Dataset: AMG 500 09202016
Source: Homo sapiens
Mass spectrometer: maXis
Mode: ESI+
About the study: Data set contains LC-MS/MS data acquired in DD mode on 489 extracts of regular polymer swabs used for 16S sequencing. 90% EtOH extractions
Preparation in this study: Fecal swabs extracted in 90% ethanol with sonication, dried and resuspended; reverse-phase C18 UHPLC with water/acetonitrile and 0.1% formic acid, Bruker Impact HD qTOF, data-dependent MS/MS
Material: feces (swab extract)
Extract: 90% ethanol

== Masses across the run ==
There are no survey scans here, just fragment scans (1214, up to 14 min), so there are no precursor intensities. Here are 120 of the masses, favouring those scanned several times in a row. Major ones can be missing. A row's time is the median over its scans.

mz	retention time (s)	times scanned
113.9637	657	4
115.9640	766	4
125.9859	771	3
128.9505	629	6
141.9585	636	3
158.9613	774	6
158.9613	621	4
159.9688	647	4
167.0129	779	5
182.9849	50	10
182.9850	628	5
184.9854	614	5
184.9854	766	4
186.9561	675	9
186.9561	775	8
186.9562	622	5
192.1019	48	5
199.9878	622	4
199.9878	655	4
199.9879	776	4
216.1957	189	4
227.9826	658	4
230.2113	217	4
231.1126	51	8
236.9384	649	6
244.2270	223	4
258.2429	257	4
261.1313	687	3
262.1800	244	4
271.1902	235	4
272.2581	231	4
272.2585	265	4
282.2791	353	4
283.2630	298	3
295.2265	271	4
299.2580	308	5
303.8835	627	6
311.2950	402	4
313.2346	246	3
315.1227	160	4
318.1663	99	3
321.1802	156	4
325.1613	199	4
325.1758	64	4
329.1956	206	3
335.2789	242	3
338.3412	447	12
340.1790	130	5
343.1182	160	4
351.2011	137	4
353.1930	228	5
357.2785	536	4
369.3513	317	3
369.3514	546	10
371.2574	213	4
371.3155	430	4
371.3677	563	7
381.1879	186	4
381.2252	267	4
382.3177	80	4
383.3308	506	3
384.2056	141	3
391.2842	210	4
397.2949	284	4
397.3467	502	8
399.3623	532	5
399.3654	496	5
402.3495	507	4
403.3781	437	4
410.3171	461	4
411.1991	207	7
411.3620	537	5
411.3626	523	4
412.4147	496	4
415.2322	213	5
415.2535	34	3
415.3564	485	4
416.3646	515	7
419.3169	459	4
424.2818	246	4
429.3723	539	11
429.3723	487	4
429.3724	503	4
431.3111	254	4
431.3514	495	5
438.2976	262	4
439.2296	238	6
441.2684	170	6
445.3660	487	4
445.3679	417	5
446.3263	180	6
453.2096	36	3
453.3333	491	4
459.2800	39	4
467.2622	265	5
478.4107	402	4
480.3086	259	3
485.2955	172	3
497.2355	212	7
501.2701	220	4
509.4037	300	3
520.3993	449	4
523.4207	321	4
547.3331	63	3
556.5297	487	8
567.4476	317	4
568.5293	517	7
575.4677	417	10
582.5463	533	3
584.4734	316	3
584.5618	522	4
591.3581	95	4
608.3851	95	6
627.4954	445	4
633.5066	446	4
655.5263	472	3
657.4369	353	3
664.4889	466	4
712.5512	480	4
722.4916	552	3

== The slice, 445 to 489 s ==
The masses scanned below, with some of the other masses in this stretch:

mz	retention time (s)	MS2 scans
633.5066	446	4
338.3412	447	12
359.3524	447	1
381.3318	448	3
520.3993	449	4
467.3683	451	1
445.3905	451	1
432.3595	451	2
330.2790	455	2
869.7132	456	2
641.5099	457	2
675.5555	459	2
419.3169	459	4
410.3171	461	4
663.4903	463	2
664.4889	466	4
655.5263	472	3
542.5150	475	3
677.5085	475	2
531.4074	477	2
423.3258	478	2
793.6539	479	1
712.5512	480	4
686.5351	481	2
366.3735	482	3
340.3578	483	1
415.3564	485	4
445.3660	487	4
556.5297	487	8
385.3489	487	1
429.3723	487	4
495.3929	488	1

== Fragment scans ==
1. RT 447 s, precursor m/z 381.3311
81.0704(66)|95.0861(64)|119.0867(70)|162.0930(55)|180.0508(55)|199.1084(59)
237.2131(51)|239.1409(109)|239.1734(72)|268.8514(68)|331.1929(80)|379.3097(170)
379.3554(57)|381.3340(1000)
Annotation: Tentative composition C22H46NaO3+. Another ion of the same compound would help confirm this.

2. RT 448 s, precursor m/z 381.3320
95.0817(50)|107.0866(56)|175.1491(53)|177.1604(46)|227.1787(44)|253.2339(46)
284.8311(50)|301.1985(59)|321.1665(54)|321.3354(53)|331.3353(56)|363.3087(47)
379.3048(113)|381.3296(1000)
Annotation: Formula: undetermined. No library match.

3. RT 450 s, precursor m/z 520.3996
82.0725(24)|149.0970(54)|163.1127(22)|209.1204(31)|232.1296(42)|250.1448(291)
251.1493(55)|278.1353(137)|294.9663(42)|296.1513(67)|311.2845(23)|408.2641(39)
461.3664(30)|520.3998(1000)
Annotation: Tentative composition C28H58NO5S+. This scan alone may not settle the call.

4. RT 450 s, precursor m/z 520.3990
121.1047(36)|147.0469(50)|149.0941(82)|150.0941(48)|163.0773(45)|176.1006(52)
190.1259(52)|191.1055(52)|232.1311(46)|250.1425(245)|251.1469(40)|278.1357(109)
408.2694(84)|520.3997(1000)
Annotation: Tentative composition C31H54NO5+.

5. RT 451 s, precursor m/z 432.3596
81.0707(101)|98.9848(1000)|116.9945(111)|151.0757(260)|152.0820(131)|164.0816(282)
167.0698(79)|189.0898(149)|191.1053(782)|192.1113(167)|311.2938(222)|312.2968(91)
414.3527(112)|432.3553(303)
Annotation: By mass alone: 151.0757 C9H11O2+. Formula: undetermined. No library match.

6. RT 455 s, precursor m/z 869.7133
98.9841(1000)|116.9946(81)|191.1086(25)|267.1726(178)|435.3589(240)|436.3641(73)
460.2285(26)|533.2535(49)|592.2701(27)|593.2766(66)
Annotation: Tentative composition C48H103O8P2+. Another ion of the same compound would help confirm this. Estimated probability 0.70.
Peaks: 98.9841 = H4O4P+; 435.3589 = C24H52O4P+

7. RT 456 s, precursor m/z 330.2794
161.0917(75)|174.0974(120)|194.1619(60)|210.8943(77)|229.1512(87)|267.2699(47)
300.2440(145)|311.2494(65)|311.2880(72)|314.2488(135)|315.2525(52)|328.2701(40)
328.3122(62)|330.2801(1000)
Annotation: Tentative composition C22H36NO+. This scan alone may not settle the call.

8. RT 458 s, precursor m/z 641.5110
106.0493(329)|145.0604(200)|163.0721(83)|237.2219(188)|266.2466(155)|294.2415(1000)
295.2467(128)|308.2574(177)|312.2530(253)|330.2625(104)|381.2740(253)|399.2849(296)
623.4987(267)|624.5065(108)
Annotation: C36H69N2O7+; most likely C36H68N2O7 as [M+H]+. No structure assigned. Estimated probability 0.98. Likely class: Carboxylic acids and derivatives.
Possible structures for C36H68N2O7 [M+H]+ (probability): Topostin D (D640), CCCCCCCCCCCCCC(CC(=O)NCC(=O)NC(CO)C(=O)O)OC(=O)CCCCCCCCCCCC(C)C 0.14; CC(C)CCCCCCCCCCCC(=O)OC(CCCCCCCCCCC(C)C)CC(=O)NCC(=O)NC(CO)C(=O)O 0.14; NAGlySer 15:0/16:0, CCCCCCCCCCCCCCC(=O)OC(CCCCCCCC)CCCCCCC(=O)NCC(=O)NC(CO)C(=O)O 0.04; none of these 0.68
Peaks: 106.0493 = C3H8NO3+; 145.0604 = C5H9N2O3+; 237.2219 = C16H29O+; 266.2466 = C17H32NO+; 294.2415 = C18H32NO2+; 308.2574 = C19H34NO2+; 312.2530 = C18H34NO3+; 330.2625 = C18H36NO4+; 381.2740 = C21H37N2O4+; 399.2849 = C21H39N2O5+; 623.4987 = C36H67N2O6+ loss of H2O; 624.5065 = C36H68N2O6+•

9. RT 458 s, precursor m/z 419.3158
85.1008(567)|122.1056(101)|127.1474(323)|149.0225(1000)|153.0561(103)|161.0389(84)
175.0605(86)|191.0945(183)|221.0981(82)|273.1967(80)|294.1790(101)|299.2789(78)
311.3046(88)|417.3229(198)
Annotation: C26H43O4+; most likely C26H42O4 as [M+H]+. No structure assigned. Estimated probability 0.84. Likely class: Benzene and substituted derivatives.
Possible structures for C26H42O4 [M+H]+ (probability): Diisononyl phthalate, CC(C)CCCCCCOC(=O)c1ccccc1C(=O)OCCCCCCC(C)C 0.26; bis(3,4,4-trimethylhexyl) benzene-1,2-dicarboxylate, CCC(C)(C)C(C)CCOC(=O)c1ccccc1C(=O)OCCC(C)C(C)(C)CC 0.07; bis(4,5-dimethylheptyl) benzene-1,2-dicarboxylate, CCC(C)C(C)CCCOC(=O)c1ccccc1C(=O)OCCCC(C)C(C)CC 0.06; Octyl decyl phthalate, CCCCCCCCCCOC(=O)c1ccccc1C(=O)OCCCCCCCC 0.05; Dinonyl phthalate, CCCCCCCCCOC(=O)c1ccccc1C(=O)OCCCCCCCCC 0.03; none of these 0.53
Peaks: 85.1008 = C6H13+; 127.1474 = C9H19+; 149.0225 = C8H5O3+

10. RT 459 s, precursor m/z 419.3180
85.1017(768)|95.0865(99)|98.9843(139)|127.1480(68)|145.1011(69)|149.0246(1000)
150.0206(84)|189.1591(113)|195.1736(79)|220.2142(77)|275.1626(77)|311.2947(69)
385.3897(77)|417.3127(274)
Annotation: By mass alone: 145.1011 C11H13+, 127.1480 C9H19+, 85.1017 C6H13+. Formula: undetermined. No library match.

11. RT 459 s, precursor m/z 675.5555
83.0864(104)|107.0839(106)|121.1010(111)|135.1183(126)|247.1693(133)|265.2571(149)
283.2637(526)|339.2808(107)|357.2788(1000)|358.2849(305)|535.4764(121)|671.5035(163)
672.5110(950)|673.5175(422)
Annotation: The ion is C42H75O6+.

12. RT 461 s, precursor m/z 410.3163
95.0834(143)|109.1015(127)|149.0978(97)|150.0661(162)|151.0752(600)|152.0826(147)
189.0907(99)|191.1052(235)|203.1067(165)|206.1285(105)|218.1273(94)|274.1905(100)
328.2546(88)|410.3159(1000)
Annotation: By mass alone: 109.1015 C8H13+. Formula: undetermined. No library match.

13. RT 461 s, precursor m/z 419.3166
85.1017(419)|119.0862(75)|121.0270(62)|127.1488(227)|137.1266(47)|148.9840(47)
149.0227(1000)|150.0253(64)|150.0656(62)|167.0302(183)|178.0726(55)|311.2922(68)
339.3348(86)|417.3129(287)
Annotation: Tentative composition C26H43O4+. Estimated probability 0.66. Likely class: Benzene and substituted derivatives.
Possible structures for C26H42O4 [M+H]+ (probability): Diisononyl phthalate, CC(C)CCCCCCOC(=O)c1ccccc1C(=O)OCCCCCCC(C)C 0.26; none of these 0.74
Peaks: 85.1017 = C6H13+; 119.0862 = C9H11+; 127.1488 = C9H19+; 149.0227 = C8H5O3+

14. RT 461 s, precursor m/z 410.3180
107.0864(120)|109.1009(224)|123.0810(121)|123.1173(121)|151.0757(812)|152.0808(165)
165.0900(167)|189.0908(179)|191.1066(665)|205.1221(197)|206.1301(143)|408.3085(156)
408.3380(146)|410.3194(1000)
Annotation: By mass alone: 151.0757 C9H11O2+, 123.1173 C9H15+, 123.0810 C8H11O+, 109.1009 C8H13+. Formula: undetermined. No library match.

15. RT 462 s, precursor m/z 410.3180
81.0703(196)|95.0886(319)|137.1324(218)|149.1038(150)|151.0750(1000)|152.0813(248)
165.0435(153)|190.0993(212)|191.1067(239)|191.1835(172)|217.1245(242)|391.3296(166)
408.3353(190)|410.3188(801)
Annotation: By mass alone: 137.1324 C10H17+, 81.0703 C6H9+. Formula: undetermined. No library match.

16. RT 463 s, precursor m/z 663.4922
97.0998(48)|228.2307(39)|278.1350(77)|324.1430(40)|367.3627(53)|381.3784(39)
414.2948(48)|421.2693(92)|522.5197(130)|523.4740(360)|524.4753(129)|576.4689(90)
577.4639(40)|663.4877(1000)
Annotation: C36H68N2NaO7+; most likely C36H68N2O7 as [M+Na]+. No structure assigned. Estimated probability 0.84. Likely class: Carboxylic acids and derivatives. Another ion of the same compound would help confirm this.
Peaks: 228.2307 = C14H30NO+; 278.1350 = C13H21NNaO4+; 324.1430 = C16H22NO6+; 523.4740 = C33H63O4+ loss of C3H5N2NaO3; 663.4877 = precursor

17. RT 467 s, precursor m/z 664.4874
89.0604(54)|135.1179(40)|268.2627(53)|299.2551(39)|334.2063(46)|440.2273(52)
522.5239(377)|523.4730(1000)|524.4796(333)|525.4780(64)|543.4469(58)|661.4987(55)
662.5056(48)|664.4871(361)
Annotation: PE 30:0, C35H70NO8P, [M+H]+; phosphatidylethanolamine by its class-specific fragments.
Peaks: 268.2627 = C17H34NO+; 522.5239 = C34H68NO2+ loss of CH3O6P; 523.4730 = C33H63O4+ loss of C2H8NO4P; 664.4871 = precursor

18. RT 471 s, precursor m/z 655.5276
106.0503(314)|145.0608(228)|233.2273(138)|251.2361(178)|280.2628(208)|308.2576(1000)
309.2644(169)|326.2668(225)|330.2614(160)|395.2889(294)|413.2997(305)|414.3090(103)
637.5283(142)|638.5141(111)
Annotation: C37H71N2O7+; most likely C37H70N2O7 as [M+H]+. No structure assigned. Estimated probability 0.97.
Peaks: 106.0503 = C3H8NO3+; 145.0608 = C5H9N2O3+; 251.2361 = C17H31O+; 280.2628 = C18H34NO+; 308.2576 = C19H34NO2+; 326.2668 = C19H36NO3+; 395.2889 = C22H39N2O4+; 413.2997 = C22H41N2O5+

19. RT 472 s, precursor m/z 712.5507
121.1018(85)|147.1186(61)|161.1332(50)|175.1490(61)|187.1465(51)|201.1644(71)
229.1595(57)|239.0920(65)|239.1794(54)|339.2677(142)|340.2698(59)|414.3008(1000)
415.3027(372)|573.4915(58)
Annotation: C44H74NO6+; most likely C44H73NO6 as [M+H]+. No structure assigned. Estimated probability 0.77. Likely class: Steroids and steroid derivatives.
Possible structures for C44H73NO6 [M+H]+ (probability): CCCCCC=CCC=CCCCCCCCC(=O)OC1CCC2(C)C(CCC3C2CC(O)C2(C)C(C(C)CCC(=O)NCC(=O)O)CCC32)C1 0.39; none of these 0.61
Peaks: 121.1018 = C9H13+; 161.1332 = C12H17+; 201.1644 = C15H21+; 229.1595 = C16H21O+; 239.0920 = C12H15O5+; 239.1794 = C18H23+; 339.2677 = C24H35O+; 414.3008 = C26H40NO3+

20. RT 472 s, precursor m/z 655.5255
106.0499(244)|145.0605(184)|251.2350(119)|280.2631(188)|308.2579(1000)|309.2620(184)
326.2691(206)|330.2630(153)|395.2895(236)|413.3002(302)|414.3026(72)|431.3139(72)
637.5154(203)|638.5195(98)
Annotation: C37H71N2O7+; most likely C37H70N2O7 as [M+H]+. No structure assigned. Estimated probability 0.99. Likely class: Carboxylic acids and derivatives.
Possible structures for C37H70N2O7 [M+H]+ (probability): CC(C)CCCCCCCCCCCC(=O)OC(CCCCCCCCCCCC(C)C)CC(=O)NCC(=O)NC(CO)C(=O)O 0.45; NAGlySer 15:0/17:0, CCCCCCCCCCCCCCC(=O)OC(CCCCCCCC)CCCCCCCC(=O)NCC(=O)NC(CO)C(=O)O 0.07; none of these 0.48
Peaks: 106.0499 = C3H8NO3+; 145.0605 = C5H9N2O3+; 280.2631 = C18H34NO+; 308.2579 = C19H34NO2+; 326.2691 = C19H36NO3+; 330.2630 = C18H36NO4+; 395.2895 = C22H39N2O4+; 413.3002 = C22H41N2O5+; 637.5154 = C37H69N2O6+ loss of H2O

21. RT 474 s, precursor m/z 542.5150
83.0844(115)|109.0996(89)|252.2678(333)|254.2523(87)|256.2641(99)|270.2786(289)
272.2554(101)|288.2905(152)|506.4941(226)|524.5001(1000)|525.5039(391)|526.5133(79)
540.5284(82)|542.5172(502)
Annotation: Neutral losses: 2 H2O to 506.4941. Formula: undetermined. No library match.

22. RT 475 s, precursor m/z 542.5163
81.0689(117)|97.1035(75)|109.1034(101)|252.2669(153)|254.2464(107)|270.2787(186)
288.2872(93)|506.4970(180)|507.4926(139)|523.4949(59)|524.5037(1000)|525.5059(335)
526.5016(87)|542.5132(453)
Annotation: A weak lead: Cer 33:0;O3, C33H67NO4, [M+H]+. This scan alone may not settle the call. Estimated probability 0.65.
Peaks: 81.0689 = C6H9+; 252.2669 = C17H34N+; 254.2464 = C16H32NO+; 270.2787 = C17H36NO+; 524.5037 = C33H66NO3+ loss of H2O; 542.5132 = precursor

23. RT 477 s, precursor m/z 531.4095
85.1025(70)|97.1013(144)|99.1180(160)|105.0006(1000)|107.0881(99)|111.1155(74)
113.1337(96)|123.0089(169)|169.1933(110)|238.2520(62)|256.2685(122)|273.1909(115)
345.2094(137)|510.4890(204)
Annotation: [M+H]+ of C30H58O5S; probably CCCCCCCCCCCCOC(=O)CCSCCC(=O)OCCCCCCC(O)CCCCC or a near isomer. Estimated probability 0.75. Likely class: Carboxylic acids and derivatives. This scan alone may not settle the call.
Possible structures for C30H58O5S [M+H]+ (probability): CCCCCCCCCCCCOC(=O)CCSCCC(=O)OCCCCCCC(O)CCCCC 0.15; Didodecyl 3,3'-sulphinylbispropionate, CCCCCCCCCCCCOC(=O)CC[S+]([O-])CCC(=O)OCCCCCCCCCCCC 0.14; CCCCCCCCCCCCOC(=O)CCSCC(O)C(=O)OCCCCCCCCCCCC 0.08; CCCCCCCCCCCCOC(=O)CCSCCC(=O)OCCCCCCCCCCCCO (in silico) 0.03; CCCCCCCCCCCCOC(=O)CCSCCC(OCCCCCCCCCCCC)=[O+][O-] 0.03; none of these 0.57
Peaks: 97.1013 = C7H13+; 105.0006 = C3H5O2S+; 345.2094 = C18H33O4S+ loss of C12H26O

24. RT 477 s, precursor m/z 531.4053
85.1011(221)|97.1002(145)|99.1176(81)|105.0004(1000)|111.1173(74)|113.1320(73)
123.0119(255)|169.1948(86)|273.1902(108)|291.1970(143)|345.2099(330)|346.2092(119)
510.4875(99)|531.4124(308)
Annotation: C30H59O5S+; most likely C30H58O5S as [M+H]+. No structure assigned. Estimated probability 0.97.
Possible structures for C30H58O5S [M+H]+ (probability): Didodecyl 3,3'-sulphinylbispropionate, CCCCCCCCCCCCOC(=O)CC[S+]([O-])CCC(=O)OCCCCCCCCCCCC 0.21; CCCCCCCCCCCCOC(=O)CCSCCC(=O)OCCCCCCC(O)CCCCC 0.12; none of these 0.67
Peaks: 85.1011 = C6H13+; 97.1002 = C7H13+; 99.1176 = C7H15+; 105.0004 = C3H5O2S+; 111.1173 = C8H15+; 113.1320 = C8H17+; 169.1948 = C12H25+; 291.1970 = C15H31O3S+; 345.2099 = C18H33O4S+ loss of C12H26O; 531.4124 = precursor

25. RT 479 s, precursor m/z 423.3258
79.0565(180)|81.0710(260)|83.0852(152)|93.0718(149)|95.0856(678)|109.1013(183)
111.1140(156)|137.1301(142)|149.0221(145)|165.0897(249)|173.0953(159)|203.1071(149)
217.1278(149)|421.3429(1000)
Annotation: Tentative composition C29H43O2+. This scan alone may not settle the call.

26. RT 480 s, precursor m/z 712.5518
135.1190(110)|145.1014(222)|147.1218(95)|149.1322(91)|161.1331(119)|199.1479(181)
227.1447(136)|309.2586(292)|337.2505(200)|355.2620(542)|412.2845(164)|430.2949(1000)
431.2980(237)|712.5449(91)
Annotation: C44H74NO6+; most likely C44H73NO6 as [M+H]+. No structure assigned. Estimated probability 0.89. Likely class: Steroids and steroid derivatives.
Possible structures for C44H73NO6 [M+H]+ (probability): CCCCCCCCC=CCCCCCCCC(=O)OC1CCC2(C)C(CCC3C2CC(=O)C2(C)C(C(C)CCC(=O)NCC(=O)O)CCC32)C1 (in silico) 0.16; none of these 0.84
Peaks: 145.1014 = C11H13+; 149.1322 = C11H17+; 161.1331 = C12H17+; 199.1479 = C15H19+; 309.2586 = C23H33+; 337.2505 = C24H33O+; 355.2620 = C24H35O2+; 412.2845 = C26H38NO3+; 430.2949 = C26H40NO4+; 712.5449 = precursor

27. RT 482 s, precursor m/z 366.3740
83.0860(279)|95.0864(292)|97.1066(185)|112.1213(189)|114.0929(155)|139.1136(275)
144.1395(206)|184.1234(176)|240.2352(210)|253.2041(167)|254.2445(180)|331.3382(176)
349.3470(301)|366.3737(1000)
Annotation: The ion is C24H48NO+. This scan alone may not settle the call.

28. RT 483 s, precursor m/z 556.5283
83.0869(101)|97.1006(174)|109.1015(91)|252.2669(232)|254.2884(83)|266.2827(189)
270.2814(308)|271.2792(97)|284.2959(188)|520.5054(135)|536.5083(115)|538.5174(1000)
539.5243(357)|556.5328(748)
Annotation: Neutral losses: H2O to 538.5174, 2 H2O to 520.5054. By mass alone: 109.1015 C8H13+, 97.1006 C7H13+. Formula: undetermined. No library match.

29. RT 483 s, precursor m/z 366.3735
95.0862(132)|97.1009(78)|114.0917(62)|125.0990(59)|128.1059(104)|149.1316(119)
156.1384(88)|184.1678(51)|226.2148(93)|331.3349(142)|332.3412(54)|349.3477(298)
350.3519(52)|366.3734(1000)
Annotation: Probably FA 24:1 amide, C24H47NO, as [M+H]+. Estimated probability 0.74.
Peaks: 95.0862 = C7H11+; 97.1009 = C7H13+; 114.0917 = C6H12NO+; 128.1059 = C7H14NO+; 149.1316 = C11H17+; 156.1384 = C9H18NO+; 331.3349 = C24H43+ loss of H2O + NH3; 349.3477 = C24H45O+ loss of NH3; 366.3734 = precursor

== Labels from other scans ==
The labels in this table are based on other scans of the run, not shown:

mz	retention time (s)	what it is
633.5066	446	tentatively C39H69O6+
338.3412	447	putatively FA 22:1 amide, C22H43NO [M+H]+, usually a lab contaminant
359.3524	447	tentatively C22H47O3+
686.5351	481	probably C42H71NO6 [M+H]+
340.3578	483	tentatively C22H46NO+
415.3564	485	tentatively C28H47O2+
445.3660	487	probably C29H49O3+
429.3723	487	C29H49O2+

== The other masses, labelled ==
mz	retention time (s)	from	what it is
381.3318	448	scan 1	tentatively C22H46NaO3+
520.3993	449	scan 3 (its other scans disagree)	tentatively C28H58NO5S+
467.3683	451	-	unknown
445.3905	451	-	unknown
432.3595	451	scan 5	unknown
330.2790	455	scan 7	tentatively C22H36NO+
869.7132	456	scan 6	tentatively C48H103O8P2+
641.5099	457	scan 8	probably C36H68N2O7 [M+H]+
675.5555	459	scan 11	probably C42H75O6+
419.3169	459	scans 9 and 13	probably C26H42O4 [M+H]+
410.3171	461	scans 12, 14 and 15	unknown
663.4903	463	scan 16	probably C36H68N2O7 [M+Na]+
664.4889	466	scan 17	PE 30:0, C35H70NO8P [M+H]+
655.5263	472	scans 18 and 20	probably C37H70N2O7 [M+H]+
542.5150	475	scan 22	tentatively Cer 33:0;O3, C33H67NO4 [M+H]+
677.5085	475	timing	probably [M+Na]+ of the molecule that gives 655.5263 (C37H70N2O7)
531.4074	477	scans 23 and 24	likely CCCCCCCCCCCCOC(=O)CCSCCC(=O)OCCCCCCC(O)CCCCC or an isomer, C30H58O5S [M+H]+, usually a lab contaminant
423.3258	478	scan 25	tentatively C29H43O2+
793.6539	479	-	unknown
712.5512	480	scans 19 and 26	probably C44H73NO6 [M+H]+
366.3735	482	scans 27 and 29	likely FA 24:1 amide, C24H47NO [M+H]+, usually a lab contaminant
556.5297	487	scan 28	unknown
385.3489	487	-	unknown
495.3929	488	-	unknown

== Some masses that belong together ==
- At 472 s, 2 masses probably come from one molecule, C37H70N2O7: 655.5263 [M+H]+ and 677.5085 [M+Na]+.